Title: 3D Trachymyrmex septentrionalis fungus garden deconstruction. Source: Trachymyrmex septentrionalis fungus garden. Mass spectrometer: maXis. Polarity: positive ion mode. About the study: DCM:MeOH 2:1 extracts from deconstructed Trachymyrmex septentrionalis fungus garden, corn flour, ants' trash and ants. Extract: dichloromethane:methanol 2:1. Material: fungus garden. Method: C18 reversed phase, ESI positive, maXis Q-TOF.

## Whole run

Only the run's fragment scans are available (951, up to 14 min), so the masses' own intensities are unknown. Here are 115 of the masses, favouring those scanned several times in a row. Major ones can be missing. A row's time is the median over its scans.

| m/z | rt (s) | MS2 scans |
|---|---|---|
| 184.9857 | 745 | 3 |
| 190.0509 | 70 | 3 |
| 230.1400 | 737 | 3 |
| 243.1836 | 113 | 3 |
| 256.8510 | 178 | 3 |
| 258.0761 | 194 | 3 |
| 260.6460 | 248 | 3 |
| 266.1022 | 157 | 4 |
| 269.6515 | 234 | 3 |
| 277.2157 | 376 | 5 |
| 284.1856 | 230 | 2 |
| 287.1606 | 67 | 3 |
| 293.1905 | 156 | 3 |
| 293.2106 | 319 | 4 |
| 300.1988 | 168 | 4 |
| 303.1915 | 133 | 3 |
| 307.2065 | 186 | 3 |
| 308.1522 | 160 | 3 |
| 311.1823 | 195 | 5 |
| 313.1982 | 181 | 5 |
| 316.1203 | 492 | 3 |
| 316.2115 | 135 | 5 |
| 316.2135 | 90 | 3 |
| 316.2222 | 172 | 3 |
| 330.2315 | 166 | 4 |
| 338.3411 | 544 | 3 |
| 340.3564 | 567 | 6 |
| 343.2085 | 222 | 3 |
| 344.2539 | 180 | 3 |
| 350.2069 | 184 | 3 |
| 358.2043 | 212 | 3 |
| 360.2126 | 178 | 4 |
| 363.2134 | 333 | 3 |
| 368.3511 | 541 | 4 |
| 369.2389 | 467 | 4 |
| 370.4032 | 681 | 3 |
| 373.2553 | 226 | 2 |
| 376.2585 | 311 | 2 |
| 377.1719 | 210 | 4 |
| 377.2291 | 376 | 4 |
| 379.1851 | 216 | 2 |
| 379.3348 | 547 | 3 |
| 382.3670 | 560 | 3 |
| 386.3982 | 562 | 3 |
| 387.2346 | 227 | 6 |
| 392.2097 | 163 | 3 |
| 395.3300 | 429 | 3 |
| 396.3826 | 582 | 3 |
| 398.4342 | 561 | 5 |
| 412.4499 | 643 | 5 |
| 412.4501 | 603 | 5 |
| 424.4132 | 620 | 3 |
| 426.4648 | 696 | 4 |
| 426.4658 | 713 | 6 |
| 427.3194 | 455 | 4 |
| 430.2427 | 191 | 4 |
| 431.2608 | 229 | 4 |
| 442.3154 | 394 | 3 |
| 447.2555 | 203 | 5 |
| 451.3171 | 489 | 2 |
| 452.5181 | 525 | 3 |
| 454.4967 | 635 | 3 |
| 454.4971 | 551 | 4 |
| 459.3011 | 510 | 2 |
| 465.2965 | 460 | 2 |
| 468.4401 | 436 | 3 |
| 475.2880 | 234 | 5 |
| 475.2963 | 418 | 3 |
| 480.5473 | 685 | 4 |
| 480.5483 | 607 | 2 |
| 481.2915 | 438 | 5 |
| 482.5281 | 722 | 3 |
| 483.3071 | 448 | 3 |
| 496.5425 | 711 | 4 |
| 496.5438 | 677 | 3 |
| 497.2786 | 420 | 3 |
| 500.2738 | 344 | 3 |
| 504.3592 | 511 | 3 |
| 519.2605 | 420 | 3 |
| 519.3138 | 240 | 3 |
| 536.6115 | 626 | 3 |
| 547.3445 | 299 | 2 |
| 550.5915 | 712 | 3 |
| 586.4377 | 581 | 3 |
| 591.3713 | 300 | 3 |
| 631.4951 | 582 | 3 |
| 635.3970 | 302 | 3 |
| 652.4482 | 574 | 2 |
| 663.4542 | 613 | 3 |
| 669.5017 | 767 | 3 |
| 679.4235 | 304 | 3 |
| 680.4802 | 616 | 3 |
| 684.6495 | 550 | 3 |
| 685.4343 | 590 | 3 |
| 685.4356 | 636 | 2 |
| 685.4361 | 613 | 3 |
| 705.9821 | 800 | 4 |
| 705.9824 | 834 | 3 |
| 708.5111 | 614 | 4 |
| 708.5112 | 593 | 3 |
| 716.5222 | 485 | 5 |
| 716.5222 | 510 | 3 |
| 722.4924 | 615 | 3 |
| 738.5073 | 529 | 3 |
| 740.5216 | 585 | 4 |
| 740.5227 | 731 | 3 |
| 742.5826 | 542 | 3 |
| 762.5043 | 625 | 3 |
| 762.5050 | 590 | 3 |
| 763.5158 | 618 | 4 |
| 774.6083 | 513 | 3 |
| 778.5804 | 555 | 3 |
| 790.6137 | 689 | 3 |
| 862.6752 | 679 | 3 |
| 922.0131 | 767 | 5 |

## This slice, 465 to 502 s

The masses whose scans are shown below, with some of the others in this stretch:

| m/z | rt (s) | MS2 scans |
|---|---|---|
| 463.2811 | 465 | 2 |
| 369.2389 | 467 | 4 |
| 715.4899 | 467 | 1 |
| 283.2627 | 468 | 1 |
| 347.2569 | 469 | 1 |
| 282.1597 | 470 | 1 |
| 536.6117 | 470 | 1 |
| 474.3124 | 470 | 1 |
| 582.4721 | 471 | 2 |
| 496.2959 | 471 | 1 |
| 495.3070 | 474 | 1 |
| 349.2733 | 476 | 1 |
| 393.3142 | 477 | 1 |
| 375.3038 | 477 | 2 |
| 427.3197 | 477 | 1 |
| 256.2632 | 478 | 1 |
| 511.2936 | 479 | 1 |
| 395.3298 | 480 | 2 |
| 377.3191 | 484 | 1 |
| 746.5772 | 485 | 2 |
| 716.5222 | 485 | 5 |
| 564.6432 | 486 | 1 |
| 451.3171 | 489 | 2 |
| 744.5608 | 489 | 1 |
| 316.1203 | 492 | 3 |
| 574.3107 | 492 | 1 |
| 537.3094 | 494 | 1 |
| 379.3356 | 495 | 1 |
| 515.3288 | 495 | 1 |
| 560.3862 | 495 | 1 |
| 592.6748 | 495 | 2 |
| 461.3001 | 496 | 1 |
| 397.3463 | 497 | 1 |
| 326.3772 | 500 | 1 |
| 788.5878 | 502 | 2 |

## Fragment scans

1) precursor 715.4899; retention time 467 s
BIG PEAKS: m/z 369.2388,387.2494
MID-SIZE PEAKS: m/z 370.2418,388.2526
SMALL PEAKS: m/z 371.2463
Tentative composition C44H68NaO6+.
Annotated peaks: 369.2388 C22H34NaO3+; 387.2494 C22H36NaO4+

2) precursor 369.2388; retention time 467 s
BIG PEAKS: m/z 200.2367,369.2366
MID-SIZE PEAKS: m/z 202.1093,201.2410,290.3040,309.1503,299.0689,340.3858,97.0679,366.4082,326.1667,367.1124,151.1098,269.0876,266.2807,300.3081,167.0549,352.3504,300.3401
Ion formula C22H34NaO3+; adduct and structure open. This ion alone may not settle the call.

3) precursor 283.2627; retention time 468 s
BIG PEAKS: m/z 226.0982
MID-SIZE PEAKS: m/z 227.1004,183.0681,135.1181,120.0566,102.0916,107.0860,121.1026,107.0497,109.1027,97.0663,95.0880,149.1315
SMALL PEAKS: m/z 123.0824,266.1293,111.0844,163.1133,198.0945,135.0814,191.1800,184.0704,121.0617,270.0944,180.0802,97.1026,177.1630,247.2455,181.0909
Tentative composition C18H35O2+. Much of the strong signal is not assigned to this ion.

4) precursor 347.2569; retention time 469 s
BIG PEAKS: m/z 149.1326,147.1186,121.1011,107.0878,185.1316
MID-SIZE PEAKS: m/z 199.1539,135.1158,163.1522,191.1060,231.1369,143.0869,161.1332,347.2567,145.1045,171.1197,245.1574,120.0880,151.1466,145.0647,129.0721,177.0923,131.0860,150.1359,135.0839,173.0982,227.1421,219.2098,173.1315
Ion formula C22H35O3+; adduct and structure open. A better scan would help confirm this.

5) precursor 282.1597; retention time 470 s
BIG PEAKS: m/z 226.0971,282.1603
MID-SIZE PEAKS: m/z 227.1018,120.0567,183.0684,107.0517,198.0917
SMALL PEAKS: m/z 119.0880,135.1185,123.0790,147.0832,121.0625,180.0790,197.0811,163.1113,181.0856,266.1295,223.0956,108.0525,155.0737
[M+H]+ of C17H19N3O; best candidate, uncertain: 2-(benzotriazol-2-yl)-6-tert-butyl-4-methylphenol, Cc1cc(-n2nc3ccccc3n2)c(O)c(C(C)(C)C)c1. Class: Azoles.
Chance of each structure for C17H19N3O [M+H]+: 0.54 2-(benzotriazol-2-yl)-6-tert-butyl-4-methylphenol, Cc1cc(-n2nc3ccccc3n2)c(O)c(C(C)(C)C)c1; 0.05 2-(benzotriazol-2-yl)-6-tert-butyl-3-methylphenol, Cc1ccc(C(C)(C)C)c(O)c1-n1nc2ccccc2n1; 0.03 2-(benzotriazol-2-yl)-4-tert-butyl-6-methylphenol, Cc1cc(C(C)(C)C)cc(-n2nc3ccccc3n2)c1O; 0.03 2-(benzotriazol-2-yl)-5-tert-butyl-4-methylphenol, Cc1cc(-n2nc3ccccc3n2)c(O)cc1C(C)(C)C; 0.35 other
Annotated peaks: 120.0567 C6H6N3+; 183.0684 C12H9NO+•; 198.0917 C13H12NO+ (loss of C4H8N2); 226.0971 C13H12N3O+ (loss of C4H8); 282.1603 precursor

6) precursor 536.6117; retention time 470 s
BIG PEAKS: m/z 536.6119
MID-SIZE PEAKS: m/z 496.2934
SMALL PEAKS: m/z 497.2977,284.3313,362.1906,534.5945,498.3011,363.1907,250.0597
Tentative composition C37H78N+.

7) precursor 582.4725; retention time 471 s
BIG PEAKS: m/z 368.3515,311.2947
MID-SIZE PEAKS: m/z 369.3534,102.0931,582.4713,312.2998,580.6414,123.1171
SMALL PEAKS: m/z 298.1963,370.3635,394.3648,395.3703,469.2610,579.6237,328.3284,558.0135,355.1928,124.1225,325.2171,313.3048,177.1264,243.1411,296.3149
Tentative composition C34H64NO6+. A better scan would help confirm this.
Annotated peaks: 123.1171 C9H15+; 311.2947 C20H39O2+; 368.3515 C23H46NO2+; 582.4713 precursor

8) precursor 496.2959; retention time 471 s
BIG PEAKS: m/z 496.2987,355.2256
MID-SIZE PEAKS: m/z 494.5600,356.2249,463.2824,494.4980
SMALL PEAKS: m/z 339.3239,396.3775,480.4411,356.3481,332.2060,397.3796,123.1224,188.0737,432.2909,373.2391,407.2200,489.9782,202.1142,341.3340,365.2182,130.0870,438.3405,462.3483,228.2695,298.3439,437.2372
Tentative composition C28H44NNaO3P+. This ion alone may not settle the call.

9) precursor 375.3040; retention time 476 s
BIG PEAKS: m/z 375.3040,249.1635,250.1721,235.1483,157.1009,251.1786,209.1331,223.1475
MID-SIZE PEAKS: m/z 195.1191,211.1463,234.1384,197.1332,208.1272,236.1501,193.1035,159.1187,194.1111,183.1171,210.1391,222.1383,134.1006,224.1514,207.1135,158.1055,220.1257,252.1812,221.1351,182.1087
Tentative composition C28H39+. Possibly formed in the source.
Annotated peaks: 157.1009 C12H13+; 183.1171 C14H15+; 197.1332 C15H17+; 209.1331 C16H17+; 223.1475 C17H19+; 235.1483 C18H19+; 249.1635 C19H21+; 250.1721 C19H22+•; 251.1786 C19H23+; 375.3040 precursor

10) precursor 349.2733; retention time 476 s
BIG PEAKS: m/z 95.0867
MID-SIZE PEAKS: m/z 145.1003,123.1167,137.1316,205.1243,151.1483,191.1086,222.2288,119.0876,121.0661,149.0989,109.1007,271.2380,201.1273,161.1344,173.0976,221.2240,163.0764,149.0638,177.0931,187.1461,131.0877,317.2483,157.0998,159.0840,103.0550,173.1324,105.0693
Tentative composition C22H37O3+.
Chance of each structure for C22H36O3 [M+H]+: 0.12 COC12CCC3(C)C(CCC3C(C)CCC(C)C(C)C)C1=CC(=O)O2 (in silico); 0.88 other
Annotated peaks: 95.0867 C7H11+; 103.0550 C8H7+; 105.0693 C8H9+; 109.1007 C8H13+; 121.0661 C8H9O+; 123.1167 C9H15+; 151.1483 C11H19+; 163.0764 C10H11O2+; 173.0976 C12H13O+; 173.1324 C13H17+; 191.1086 C12H15O2+; 205.1243 C13H17O2+; 317.2483 C21H33O2+ (loss of CH4O)

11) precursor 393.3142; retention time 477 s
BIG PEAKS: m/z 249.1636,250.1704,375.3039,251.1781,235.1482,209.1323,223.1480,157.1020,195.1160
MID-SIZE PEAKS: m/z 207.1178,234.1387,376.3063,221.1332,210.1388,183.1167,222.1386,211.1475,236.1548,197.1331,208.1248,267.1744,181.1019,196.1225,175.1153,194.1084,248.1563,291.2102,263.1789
Tentative composition C28H41O+.
Annotated peaks: 157.1020 C12H13+; 181.1019 C14H13+; 183.1167 C14H15+; 197.1331 C15H17+; 207.1178 C16H15+; 208.1248 C16H16+•; 209.1323 C16H17+; 211.1475 C16H19+; 221.1332 C17H17+; 223.1480 C17H19+; 235.1482 C18H19+; 249.1636 C19H21+; 263.1789 C20H23+; 267.1744 C19H23O+; 291.2102 C22H27+; 375.3039 C28H39+ (loss of H2O)

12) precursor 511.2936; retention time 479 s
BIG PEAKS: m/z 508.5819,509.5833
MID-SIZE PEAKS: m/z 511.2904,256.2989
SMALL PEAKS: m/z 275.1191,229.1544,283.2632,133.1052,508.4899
Tentative composition C29H45NaO4P+. This ion alone may not settle the call. Much of the strong signal is not assigned to this ion.

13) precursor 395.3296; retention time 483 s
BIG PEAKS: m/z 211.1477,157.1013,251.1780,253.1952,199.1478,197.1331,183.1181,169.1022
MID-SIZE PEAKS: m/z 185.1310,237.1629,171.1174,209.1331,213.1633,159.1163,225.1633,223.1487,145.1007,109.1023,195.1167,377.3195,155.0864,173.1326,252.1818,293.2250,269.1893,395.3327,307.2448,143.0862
Ion formula C28H43O+; adduct and structure open. Class: Steroids and steroid derivatives.
Chance of each structure: 0.21 Cerevisterol, CC(C)C(C)C=CC(C)C1CCC2C3=CC(O)C4(O)CC(O)CCC4(C)C3CCC21C as [M+H-2H2O]+; 0.14 ergosta-5,7,22,24(28)-tetraen-3beta-ol, C=C(C=CC(C)C1CCC2C3=CC=C4CC(O)CCC4(C)C3CCC21C)C(C)C as [M+H]+; 0.06 2beta,3beta,12alpha-trihydroxyergosta-7,22-diene, CC(C)C(C)C=CC(C)C1CCC2C3=CCC4CC(O)C(O)CC4(C)C3CC(O)C21C as [M+H-2H2O]+; 0.59 other
Annotated peaks: 109.1023 C8H13+; 143.0862 C11H11+; 145.1007 C11H13+; 155.0864 C12H11+; 157.1013 C12H13+; 169.1022 C13H13+; 171.1174 C13H15+; 173.1326 C13H17+; 183.1181 C14H15+; 195.1167 C15H15+; 197.1331 C15H17+; 199.1478 C15H19+; 209.1331 C16H17+; 211.1477 C16H19+; 213.1633 C16H21+; 223.1487 C17H19+; 225.1633 C17H21+; 253.1952 C19H25+; 269.1893 C19H25O+; 307.2448 C23H31+ (loss of C5H12O); 377.3195 C28H41+ (loss of H2O); 395.3327 precursor

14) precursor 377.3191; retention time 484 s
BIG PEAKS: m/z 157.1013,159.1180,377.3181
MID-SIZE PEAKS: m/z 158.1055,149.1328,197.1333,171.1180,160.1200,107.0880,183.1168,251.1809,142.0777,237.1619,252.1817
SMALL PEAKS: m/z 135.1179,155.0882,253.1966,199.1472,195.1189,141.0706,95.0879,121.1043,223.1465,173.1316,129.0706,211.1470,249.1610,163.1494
Tentative composition C28H41+.
Annotated peaks: 135.1179 C10H15+; 149.1328 C11H17+; 157.1013 C12H13+; 159.1180 C12H15+; 171.1180 C13H15+; 183.1168 C14H15+; 197.1333 C15H17+; 251.1809 C19H23+; 377.3181 precursor

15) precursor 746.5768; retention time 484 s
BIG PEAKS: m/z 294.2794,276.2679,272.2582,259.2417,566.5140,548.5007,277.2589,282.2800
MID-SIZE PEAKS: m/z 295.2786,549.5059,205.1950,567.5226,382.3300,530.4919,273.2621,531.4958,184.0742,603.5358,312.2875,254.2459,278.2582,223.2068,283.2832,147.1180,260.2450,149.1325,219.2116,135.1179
Likely formula C41H79NO10 ([M+H]+, ion C41H80NO10+). Class: Sphingolipids.
Annotated peaks: 135.1179 C10H15+; 147.1180 C11H15+; 149.1325 C11H17+; 205.1950 C15H25+; 219.2116 C16H27+; 223.2068 C15H27O+; 259.2417 C19H31+; 272.2582 C16H34NO2+; 276.2679 C19H34N+; 282.2800 C18H36NO+; 294.2794 C19H36NO+; 548.5007 C39H64O+•; 566.5140 C35H68NO4+; 603.5358 C39H71O4+

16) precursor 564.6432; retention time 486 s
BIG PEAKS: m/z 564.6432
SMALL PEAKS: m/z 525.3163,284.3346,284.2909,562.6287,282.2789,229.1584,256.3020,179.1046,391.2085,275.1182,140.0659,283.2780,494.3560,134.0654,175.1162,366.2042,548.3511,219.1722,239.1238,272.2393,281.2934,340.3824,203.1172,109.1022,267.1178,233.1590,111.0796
Tentative composition C39H82N+.

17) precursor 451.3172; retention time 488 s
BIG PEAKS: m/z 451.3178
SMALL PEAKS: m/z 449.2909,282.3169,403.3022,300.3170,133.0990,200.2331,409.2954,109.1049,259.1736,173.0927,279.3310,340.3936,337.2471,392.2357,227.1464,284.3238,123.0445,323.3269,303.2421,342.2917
Ion formula C28H44NaO3+; adduct and structure open. This ion alone may not settle the call.

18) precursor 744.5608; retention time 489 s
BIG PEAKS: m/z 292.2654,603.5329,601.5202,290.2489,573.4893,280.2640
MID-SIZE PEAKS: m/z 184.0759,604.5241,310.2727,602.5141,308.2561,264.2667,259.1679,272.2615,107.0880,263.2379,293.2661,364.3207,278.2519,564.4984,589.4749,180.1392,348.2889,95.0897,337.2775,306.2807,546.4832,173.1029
Tentative composition C41H78NO10+.
Annotated peaks: 180.1392 C11H18NO+; 184.0759 C12H10NO+; 263.2379 C18H31O+; 280.2640 C18H34NO+; 290.2489 C19H32NO+; 292.2654 C19H34NO+; 306.2807 C20H36NO+; 337.2775 C24H35N+•; 364.3207 C23H42NO2+; 546.4832 C39H62O+•; 564.4984 C35H66NO4+; 601.5202 C39H69O4+; 602.5141 C38H68NO4+; 603.5329 C39H71O4+

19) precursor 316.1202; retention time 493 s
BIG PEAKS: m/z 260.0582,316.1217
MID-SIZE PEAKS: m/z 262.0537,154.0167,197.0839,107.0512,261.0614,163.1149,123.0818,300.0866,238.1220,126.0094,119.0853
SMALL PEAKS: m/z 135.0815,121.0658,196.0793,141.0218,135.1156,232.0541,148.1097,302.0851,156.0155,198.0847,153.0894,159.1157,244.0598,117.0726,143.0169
Likely Bumetrizole, Cc1cc(-n2nc3ccc(Cl)cc3n2)c(O)c(C(C)(C)C)c1 (C17H18ClN3O, [M+H]+). Class: Azoles.
Chance of each structure for C17H18ClN3O [M+H]+: 0.88 Bumetrizole, Cc1cc(-n2nc3ccc(Cl)cc3n2)c(O)c(C(C)(C)C)c1; 0.12 other
Annotated peaks: 119.0853 C9H11+; 121.0658 C8H9O+; 123.0818 C8H11O+; 135.0815 C9H11O+; 141.0218 C6H6ClN2+; 154.0167 C6H5ClN3+; 197.0839 C10H14ClN2+; 232.0541 C13H11ClNO+ (loss of C4H8N2); 238.1220 C16H16NO+ (loss of CH3ClN2); 260.0582 C13H11ClN3O+ (loss of C4H8); 316.1217 precursor

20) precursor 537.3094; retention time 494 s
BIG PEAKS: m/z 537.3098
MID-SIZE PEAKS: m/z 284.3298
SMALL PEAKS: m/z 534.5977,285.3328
Tentative composition C31H47NaO4P+. This ion alone may not settle the call.

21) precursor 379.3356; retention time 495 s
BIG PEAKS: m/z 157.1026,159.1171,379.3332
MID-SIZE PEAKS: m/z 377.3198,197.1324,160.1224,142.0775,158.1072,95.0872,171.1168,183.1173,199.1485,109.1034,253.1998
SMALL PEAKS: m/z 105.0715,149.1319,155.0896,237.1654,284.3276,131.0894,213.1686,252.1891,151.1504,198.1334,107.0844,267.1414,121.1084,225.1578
Tentative formulas, best first: C28H43+ 0.78. Under C28H43+: peaks explained: 199.1485 C15H19+, 197.1324 C15H17+, 183.1173 C14H15+, 171.1168 C13H15+, 159.1171 C12H15+, 157.1026 C12H13+, 149.1319 C11H17+.

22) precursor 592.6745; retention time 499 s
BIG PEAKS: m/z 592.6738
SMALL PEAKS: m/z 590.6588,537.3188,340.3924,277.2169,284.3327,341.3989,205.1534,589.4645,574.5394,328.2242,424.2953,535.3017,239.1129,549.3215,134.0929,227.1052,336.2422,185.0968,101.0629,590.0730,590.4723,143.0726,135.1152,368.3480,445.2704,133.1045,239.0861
Tentative composition C41H86N+.

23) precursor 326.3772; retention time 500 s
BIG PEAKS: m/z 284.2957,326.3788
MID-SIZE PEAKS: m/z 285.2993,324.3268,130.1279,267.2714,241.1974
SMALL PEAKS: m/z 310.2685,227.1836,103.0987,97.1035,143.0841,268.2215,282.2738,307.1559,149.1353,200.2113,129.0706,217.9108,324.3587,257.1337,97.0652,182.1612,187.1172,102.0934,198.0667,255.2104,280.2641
Tentative composition C22H48N+. A better scan would help confirm this.

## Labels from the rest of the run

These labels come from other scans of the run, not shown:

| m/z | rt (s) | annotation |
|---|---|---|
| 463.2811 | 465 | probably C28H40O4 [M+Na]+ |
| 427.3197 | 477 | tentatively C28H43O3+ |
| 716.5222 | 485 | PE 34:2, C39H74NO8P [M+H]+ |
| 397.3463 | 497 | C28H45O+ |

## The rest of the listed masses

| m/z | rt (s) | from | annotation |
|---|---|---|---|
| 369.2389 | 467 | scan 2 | probably C22H34NaO3+ |
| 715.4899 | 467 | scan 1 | tentatively C44H68NaO6+ |
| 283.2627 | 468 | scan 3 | tentatively C18H35O2+ (the spectrum may be mixed) |
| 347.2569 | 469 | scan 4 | probably C22H35O3+ |
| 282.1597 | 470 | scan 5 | tentatively 2-(benzotriazol-2-yl)-6-tert-butyl-4-methylphenol, C17H19N3O [M+H]+, usually a lab contaminant |
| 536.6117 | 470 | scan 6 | tentatively C37H78N+ |
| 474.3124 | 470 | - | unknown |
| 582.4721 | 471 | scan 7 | tentatively C34H64NO6+ |
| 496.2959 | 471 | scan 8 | tentatively C28H44NNaO3P+ |
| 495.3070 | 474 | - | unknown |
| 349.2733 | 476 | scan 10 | tentatively C22H37O3+ |
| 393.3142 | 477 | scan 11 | tentatively C28H41O+ |
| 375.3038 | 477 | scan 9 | tentatively C28H39+ |
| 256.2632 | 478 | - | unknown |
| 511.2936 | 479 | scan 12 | tentatively C29H45NaO4P+ (the spectrum may be mixed) |
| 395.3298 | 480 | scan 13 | C28H43O+ |
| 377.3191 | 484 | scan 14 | tentatively C28H41+ |
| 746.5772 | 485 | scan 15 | probably C41H79NO10 [M+H]+ |
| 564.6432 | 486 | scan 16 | tentatively C39H82N+ |
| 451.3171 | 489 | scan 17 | probably C28H44NaO3+ |
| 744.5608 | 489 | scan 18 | tentatively C41H78NO10+ |
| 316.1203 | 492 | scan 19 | likely Bumetrizole, C17H18ClN3O [M+H]+, usually a lab contaminant |
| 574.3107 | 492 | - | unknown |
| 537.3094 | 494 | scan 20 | tentatively C31H47NaO4P+ |
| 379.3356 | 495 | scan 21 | unknown |
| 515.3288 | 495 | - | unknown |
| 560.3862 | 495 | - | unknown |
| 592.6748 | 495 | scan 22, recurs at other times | tentatively C41H86N+ (perhaps background, or a peak's tail) |
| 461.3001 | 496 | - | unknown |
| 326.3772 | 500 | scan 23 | tentatively C22H48N+ |
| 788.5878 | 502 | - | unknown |